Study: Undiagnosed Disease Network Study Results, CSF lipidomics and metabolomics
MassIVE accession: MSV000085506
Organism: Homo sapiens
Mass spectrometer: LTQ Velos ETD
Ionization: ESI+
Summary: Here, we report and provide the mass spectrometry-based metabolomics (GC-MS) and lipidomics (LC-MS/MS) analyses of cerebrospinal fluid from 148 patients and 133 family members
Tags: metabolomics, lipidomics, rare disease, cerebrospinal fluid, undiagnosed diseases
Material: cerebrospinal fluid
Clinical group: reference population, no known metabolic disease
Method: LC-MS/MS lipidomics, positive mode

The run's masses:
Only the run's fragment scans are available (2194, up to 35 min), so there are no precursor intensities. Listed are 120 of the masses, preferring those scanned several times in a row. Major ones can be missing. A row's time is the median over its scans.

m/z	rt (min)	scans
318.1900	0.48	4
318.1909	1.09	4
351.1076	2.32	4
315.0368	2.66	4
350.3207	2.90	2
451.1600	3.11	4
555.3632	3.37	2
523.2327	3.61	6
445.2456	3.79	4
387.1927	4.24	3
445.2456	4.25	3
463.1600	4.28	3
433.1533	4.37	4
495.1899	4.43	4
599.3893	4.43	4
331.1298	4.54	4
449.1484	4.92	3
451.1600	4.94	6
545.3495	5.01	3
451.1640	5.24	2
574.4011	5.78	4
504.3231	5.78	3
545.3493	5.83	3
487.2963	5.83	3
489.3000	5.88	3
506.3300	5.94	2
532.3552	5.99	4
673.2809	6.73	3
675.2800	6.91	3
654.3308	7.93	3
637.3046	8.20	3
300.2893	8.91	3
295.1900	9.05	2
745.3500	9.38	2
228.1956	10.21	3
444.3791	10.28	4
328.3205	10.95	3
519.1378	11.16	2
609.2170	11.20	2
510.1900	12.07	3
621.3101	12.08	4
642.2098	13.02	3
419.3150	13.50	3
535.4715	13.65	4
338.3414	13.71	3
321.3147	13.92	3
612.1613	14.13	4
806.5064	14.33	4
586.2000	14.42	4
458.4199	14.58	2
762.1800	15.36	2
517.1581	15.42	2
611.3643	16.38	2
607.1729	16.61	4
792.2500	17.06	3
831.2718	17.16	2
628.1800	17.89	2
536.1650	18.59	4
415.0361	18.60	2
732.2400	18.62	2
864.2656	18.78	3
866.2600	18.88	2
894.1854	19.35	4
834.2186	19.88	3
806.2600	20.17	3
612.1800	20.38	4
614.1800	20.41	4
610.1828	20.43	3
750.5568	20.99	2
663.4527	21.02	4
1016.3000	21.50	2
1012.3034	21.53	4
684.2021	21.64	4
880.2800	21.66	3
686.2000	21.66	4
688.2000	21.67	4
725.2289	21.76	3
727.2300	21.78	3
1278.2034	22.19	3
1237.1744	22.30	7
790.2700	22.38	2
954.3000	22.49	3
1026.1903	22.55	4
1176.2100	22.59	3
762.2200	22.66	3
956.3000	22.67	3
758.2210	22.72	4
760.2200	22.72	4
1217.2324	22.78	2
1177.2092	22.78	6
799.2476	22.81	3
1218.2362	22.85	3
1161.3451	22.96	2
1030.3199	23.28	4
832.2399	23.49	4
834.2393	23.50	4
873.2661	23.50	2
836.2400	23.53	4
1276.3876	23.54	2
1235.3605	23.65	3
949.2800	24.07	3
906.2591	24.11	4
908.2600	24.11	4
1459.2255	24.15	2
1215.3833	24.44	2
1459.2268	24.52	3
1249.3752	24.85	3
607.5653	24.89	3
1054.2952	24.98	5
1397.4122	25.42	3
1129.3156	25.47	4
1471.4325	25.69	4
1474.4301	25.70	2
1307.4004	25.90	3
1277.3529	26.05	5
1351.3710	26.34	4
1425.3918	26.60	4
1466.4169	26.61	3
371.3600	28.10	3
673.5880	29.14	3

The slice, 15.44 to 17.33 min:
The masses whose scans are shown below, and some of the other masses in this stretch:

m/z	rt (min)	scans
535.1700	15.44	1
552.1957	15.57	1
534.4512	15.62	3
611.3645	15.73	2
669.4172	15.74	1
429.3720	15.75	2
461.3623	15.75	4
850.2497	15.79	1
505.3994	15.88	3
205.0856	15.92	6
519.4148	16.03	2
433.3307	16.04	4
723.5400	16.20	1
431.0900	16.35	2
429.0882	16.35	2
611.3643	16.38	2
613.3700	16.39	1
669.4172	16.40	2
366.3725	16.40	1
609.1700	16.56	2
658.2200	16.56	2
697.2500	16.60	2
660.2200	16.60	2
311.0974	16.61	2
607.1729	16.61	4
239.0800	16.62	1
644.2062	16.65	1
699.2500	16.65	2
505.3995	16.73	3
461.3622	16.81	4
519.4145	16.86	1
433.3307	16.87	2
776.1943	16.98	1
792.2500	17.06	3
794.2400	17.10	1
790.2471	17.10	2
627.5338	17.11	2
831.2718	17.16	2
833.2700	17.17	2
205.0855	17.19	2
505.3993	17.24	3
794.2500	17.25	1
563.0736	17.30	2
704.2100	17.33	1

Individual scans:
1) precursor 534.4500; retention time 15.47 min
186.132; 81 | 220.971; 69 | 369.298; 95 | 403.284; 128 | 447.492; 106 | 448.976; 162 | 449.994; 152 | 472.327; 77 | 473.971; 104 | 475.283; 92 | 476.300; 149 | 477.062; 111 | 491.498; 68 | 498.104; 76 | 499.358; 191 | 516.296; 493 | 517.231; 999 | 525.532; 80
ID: Ion formula probably C33H60NO4+. A better scan would help confirm this. Much of the strong signal is not assigned to this ion.

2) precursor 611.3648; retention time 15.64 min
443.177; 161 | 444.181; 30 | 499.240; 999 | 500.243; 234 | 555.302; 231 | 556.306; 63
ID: Ion formula probably C40H52O3P+. (p = 0.66).
Fragment ions: 443.177: C28H28O3P+ (C12H24 lost); 499.240: C32H36O3P+ (C8H16 lost); 555.302: C36H44O3P+ (C4H8 lost)
Candidates for C40H51O3P [M+H]+, with the chance of each: CC(C)(C)c1ccc(OP(Oc2ccc(-c3ccccc3)cc2)Oc2ccc(C(C)(C)C)cc2C(C)(C)C)c(C(C)(C)C)c1 (in silico), p=0.10; something else, p=0.90

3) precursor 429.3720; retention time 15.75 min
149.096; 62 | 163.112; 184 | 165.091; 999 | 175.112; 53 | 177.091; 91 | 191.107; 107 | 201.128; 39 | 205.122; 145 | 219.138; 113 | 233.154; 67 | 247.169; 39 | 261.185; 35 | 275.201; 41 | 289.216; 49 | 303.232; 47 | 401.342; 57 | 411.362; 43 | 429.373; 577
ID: Composition C29H49O2+; not identified further. (p = 0.99).
Fragment ions: 149.096: C10H13O+; 163.112: C11H15O+; 165.091: C10H13O2+; 175.112: C12H15O+; 177.091: C11H13O2+; 191.107: C12H15O2+; 205.122: C13H17O2+; 219.138: C14H19O2+; 233.154: C15H21O2+ (C14H28 lost); 275.201: C18H27O2+ (C11H22 lost); 289.216: C19H29O2+ (C10H20 lost); 303.232: C20H31O2+ (C9H18 lost); 401.342: C27H45O2+ (C2H4 lost); 411.362: C29H47O+ (H2O lost); 429.373: C29H49O2+ (precursor)
Candidates for C29H48O2 [M+H]+, with the chance of each: Cc1c(C)c2c(c(C)c1O)C=CC(C)(CCCC(C)CCCC(C)CCCC(C)C)O2, p=0.27; C=C(C)C(CCC(C)CCCC(C)C)CCC1(C)CCc2c(C)c(O)c(C)c(C)c2O1, p=0.04; something else, p=0.69

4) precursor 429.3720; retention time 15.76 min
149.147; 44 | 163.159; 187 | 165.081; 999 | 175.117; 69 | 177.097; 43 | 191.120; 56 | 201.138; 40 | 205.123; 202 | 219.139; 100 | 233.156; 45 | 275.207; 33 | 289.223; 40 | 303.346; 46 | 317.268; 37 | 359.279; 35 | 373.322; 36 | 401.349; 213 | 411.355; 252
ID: Composition C29H49O2+; not identified further. A better scan would help confirm this. Much of the strong signal is not assigned to this ion.

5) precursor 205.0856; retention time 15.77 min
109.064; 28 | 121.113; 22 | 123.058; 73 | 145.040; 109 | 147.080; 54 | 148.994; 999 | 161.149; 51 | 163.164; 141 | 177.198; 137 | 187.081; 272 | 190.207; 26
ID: Ion formula probably C12H13O3+. A better scan would help confirm this. Much of the strong signal is not assigned to this ion.

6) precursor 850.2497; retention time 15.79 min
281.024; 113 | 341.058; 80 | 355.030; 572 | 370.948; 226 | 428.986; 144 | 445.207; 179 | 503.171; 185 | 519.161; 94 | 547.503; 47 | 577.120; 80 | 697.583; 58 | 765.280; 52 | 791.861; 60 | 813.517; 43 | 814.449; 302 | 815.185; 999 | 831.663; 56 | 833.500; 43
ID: Reads as siloxane background ion. A better scan would help confirm this. (p = 0.93)

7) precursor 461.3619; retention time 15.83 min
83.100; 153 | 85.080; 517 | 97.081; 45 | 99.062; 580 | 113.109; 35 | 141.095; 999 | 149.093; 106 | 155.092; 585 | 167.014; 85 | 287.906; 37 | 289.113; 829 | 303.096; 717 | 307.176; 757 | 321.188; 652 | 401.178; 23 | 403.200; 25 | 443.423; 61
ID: Ion formula probably C29H49O4+. A better scan would help confirm this. Much of the strong signal is not assigned to this ion.

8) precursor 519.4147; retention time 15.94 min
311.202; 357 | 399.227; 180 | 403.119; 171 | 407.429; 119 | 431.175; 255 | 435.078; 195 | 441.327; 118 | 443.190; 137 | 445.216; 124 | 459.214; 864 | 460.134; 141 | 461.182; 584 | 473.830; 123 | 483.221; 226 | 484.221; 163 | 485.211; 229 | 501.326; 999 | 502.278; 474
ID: Ion formula probably C31H55N2O4+. A better scan would help confirm this. Much of the strong signal is not assigned to this ion.

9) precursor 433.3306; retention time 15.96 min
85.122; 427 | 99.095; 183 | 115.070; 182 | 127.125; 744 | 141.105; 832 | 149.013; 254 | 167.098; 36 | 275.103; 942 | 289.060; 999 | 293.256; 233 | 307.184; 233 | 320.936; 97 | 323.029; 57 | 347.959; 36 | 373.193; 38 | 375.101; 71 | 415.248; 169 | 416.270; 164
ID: Ion formula probably C27H45O4+. A better scan would help confirm this. Much of the strong signal is not assigned to this ion.

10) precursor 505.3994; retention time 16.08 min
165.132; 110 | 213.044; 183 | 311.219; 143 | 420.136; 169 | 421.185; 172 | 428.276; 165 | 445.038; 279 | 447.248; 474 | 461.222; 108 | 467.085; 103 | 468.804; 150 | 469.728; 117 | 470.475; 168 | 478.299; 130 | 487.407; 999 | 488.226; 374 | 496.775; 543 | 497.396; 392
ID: Ion formula probably C30H53N2O4+. A better scan would help confirm this. Much of the strong signal is not assigned to this ion.

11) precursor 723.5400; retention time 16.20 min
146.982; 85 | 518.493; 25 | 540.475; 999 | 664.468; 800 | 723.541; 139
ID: Tentatively the lipid SM 34:2;O2 (C39H77N2O6P, [M+Na]+). (p = 0.55).
Fragment ions: 146.982: C2H5NaO4P+; 664.468: C36H68NNaO6P+ (C3H9N lost); 723.541: C39H77N2NaO6P+ (precursor)

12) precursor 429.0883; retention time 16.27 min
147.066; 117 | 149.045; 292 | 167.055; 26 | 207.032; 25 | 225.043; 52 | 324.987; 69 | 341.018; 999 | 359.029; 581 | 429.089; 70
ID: Reads as siloxane background ion. (p = 0.95)

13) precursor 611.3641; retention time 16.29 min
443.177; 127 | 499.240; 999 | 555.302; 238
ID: Ion formula probably C40H52O3P+. (p = 0.66).
Fragment ions: 443.177: C28H28O3P+ (C12H24 lost); 499.240: C32H36O3P+ (C8H16 lost); 555.302: C36H44O3P+ (C4H8 lost)
Candidates for C40H51O3P [M+H]+, with the chance of each: CC(C)(C)c1ccc(OP(Oc2ccc(-c3ccccc3)cc2)Oc2ccc(C(C)(C)C)cc2C(C)(C)C)c(C(C)(C)C)c1 (in silico), p=0.10; something else, p=0.90

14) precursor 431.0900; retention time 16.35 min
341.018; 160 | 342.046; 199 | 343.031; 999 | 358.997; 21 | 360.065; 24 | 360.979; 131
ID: Reads as inorganic or metal-containing ion. A better scan would help confirm this. (p = 0.78)

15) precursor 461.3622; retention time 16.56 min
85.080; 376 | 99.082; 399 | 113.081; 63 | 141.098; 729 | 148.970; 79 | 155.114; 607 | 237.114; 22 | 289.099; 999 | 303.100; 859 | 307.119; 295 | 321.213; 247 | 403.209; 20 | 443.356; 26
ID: Composition C29H49O4+; not identified further. A better scan would help confirm this. Much of the strong signal is not assigned to this ion.

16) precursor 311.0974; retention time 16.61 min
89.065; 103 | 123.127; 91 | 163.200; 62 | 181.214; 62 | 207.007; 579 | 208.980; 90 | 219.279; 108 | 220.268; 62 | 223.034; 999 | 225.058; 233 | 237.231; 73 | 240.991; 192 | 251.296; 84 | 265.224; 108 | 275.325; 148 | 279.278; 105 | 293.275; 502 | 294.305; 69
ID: Reads as siloxane background ion. A better scan would help confirm this. (p = 0.93)

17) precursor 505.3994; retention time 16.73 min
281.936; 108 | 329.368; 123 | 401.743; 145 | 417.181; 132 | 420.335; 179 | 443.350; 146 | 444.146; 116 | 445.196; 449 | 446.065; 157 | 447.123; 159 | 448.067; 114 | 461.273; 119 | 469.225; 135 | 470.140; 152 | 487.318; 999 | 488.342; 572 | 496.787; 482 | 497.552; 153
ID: Ion formula probably C30H53N2O4+. A better scan would help confirm this. Much of the strong signal is not assigned to this ion.

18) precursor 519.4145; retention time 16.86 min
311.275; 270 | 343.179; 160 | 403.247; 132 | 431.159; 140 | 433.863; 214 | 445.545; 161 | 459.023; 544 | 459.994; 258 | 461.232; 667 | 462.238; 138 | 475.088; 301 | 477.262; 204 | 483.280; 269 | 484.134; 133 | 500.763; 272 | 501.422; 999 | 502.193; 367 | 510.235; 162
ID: Ion formula probably C31H55N2O4+. A better scan would help confirm this.

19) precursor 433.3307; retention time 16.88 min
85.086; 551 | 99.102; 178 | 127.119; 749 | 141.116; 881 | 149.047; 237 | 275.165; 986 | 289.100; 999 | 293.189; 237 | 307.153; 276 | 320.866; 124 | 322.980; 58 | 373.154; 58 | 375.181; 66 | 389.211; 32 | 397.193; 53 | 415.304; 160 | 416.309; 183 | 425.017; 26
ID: Ion formula probably C27H45O4+. A better scan would help confirm this. Much of the strong signal is not assigned to this ion.

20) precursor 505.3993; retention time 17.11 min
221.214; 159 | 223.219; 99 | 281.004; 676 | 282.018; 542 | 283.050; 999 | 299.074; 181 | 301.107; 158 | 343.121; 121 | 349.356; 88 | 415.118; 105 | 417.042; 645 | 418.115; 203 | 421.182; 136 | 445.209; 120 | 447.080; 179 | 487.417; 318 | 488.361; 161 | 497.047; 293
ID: Ion formula probably C30H53N2O4+. A better scan would help confirm this. Much of the strong signal is not assigned to this ion.

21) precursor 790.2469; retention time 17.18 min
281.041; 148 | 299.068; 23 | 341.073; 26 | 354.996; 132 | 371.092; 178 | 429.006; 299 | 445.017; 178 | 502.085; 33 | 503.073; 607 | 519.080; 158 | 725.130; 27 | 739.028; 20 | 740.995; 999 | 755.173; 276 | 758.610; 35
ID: Reads as siloxane background ion. A better scan would help confirm this. (p = 0.93)

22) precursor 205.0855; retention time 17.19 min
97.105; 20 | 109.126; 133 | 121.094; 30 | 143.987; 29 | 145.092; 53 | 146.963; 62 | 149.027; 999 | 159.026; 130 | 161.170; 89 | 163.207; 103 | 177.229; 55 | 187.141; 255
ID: Ion formula probably C12H13O3+. A better scan would help confirm this. Much of the strong signal is not assigned to this ion.

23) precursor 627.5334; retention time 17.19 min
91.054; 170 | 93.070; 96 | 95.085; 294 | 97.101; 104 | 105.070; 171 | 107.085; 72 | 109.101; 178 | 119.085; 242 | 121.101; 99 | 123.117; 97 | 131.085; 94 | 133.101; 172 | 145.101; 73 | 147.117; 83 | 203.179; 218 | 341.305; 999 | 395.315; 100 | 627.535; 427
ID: Ion formula probably C41H71O4+.
Fragment ions: 91.054: C7H7+; 93.070: C7H9+; 95.085: C7H11+; 97.101: C7H13+; 105.070: C8H9+; 107.085: C8H11+; 109.101: C8H13+; 119.085: C9H11+; 121.101: C9H13+; 123.117: C9H15+; 131.085: C10H11+; 133.101: C10H13+; 145.101: C11H13+; 147.117: C11H15+; 203.179: C15H23+; 341.305: C21H41O3+; 395.315: C24H43O4+; 627.535: C41H71O4+ (precursor)

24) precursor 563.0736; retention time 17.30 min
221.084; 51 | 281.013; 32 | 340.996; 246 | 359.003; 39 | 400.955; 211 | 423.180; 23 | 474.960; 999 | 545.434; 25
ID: Reads as inorganic or metal-containing ion. (p = 0.80)

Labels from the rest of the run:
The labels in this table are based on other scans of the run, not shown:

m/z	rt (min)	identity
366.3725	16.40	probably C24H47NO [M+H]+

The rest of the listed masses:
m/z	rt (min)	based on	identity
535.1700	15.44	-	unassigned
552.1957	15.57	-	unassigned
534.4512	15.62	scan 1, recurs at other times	tentatively C33H60NO4+ (the spectrum may be mixed) (perhaps background, or a peak's tail)
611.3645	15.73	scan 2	tentatively C40H52O3P+
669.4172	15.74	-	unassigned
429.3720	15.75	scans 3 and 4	C29H49O2+
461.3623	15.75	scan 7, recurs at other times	tentatively C29H49O4+ (the spectrum may be mixed) (perhaps background, or a peak's tail)
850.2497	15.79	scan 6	probably a siloxane background ion
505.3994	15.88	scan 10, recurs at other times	tentatively C30H53N2O4+ (the spectrum may be mixed) (perhaps background, or a peak's tail)
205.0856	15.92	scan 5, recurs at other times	tentatively C12H13O3+ (the spectrum may be mixed) (perhaps background, or a peak's tail)
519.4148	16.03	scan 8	tentatively C31H55N2O4+ (the spectrum may be mixed)
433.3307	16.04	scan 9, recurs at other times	tentatively C27H45O4+ (the spectrum may be mixed) (perhaps background, or a peak's tail)
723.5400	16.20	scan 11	tentatively SM 34:2;O2, C39H77N2O6P [M+Na]+
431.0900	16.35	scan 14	probably an inorganic or metal-containing ion
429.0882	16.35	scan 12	probably a siloxane background ion
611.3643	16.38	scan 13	tentatively C40H52O3P+
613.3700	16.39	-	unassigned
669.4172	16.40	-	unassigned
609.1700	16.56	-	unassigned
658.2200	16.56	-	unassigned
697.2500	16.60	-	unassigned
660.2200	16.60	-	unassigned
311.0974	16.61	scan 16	probably a siloxane background ion
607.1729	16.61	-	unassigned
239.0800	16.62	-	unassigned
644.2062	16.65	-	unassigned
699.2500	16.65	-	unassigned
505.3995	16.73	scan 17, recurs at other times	tentatively C30H53N2O4+ (the spectrum may be mixed) (perhaps background, or a peak's tail)
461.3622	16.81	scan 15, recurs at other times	probably C29H49O4+ (the spectrum may be mixed) (perhaps background, or a peak's tail)
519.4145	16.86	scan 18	tentatively C31H55N2O4+
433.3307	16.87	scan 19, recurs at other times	tentatively C27H45O4+ (the spectrum may be mixed) (perhaps background, or a peak's tail)
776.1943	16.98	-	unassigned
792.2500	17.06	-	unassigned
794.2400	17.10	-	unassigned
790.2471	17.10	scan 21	probably a siloxane background ion
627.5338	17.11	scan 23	tentatively C41H71O4+
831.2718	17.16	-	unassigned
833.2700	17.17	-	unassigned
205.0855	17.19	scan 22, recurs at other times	tentatively C12H13O3+ (the spectrum may be mixed) (perhaps background, or a peak's tail)
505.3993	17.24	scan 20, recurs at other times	tentatively C30H53N2O4+ (the spectrum may be mixed) (perhaps background, or a peak's tail)
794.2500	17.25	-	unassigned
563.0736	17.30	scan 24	probably an inorganic or metal-containing ion
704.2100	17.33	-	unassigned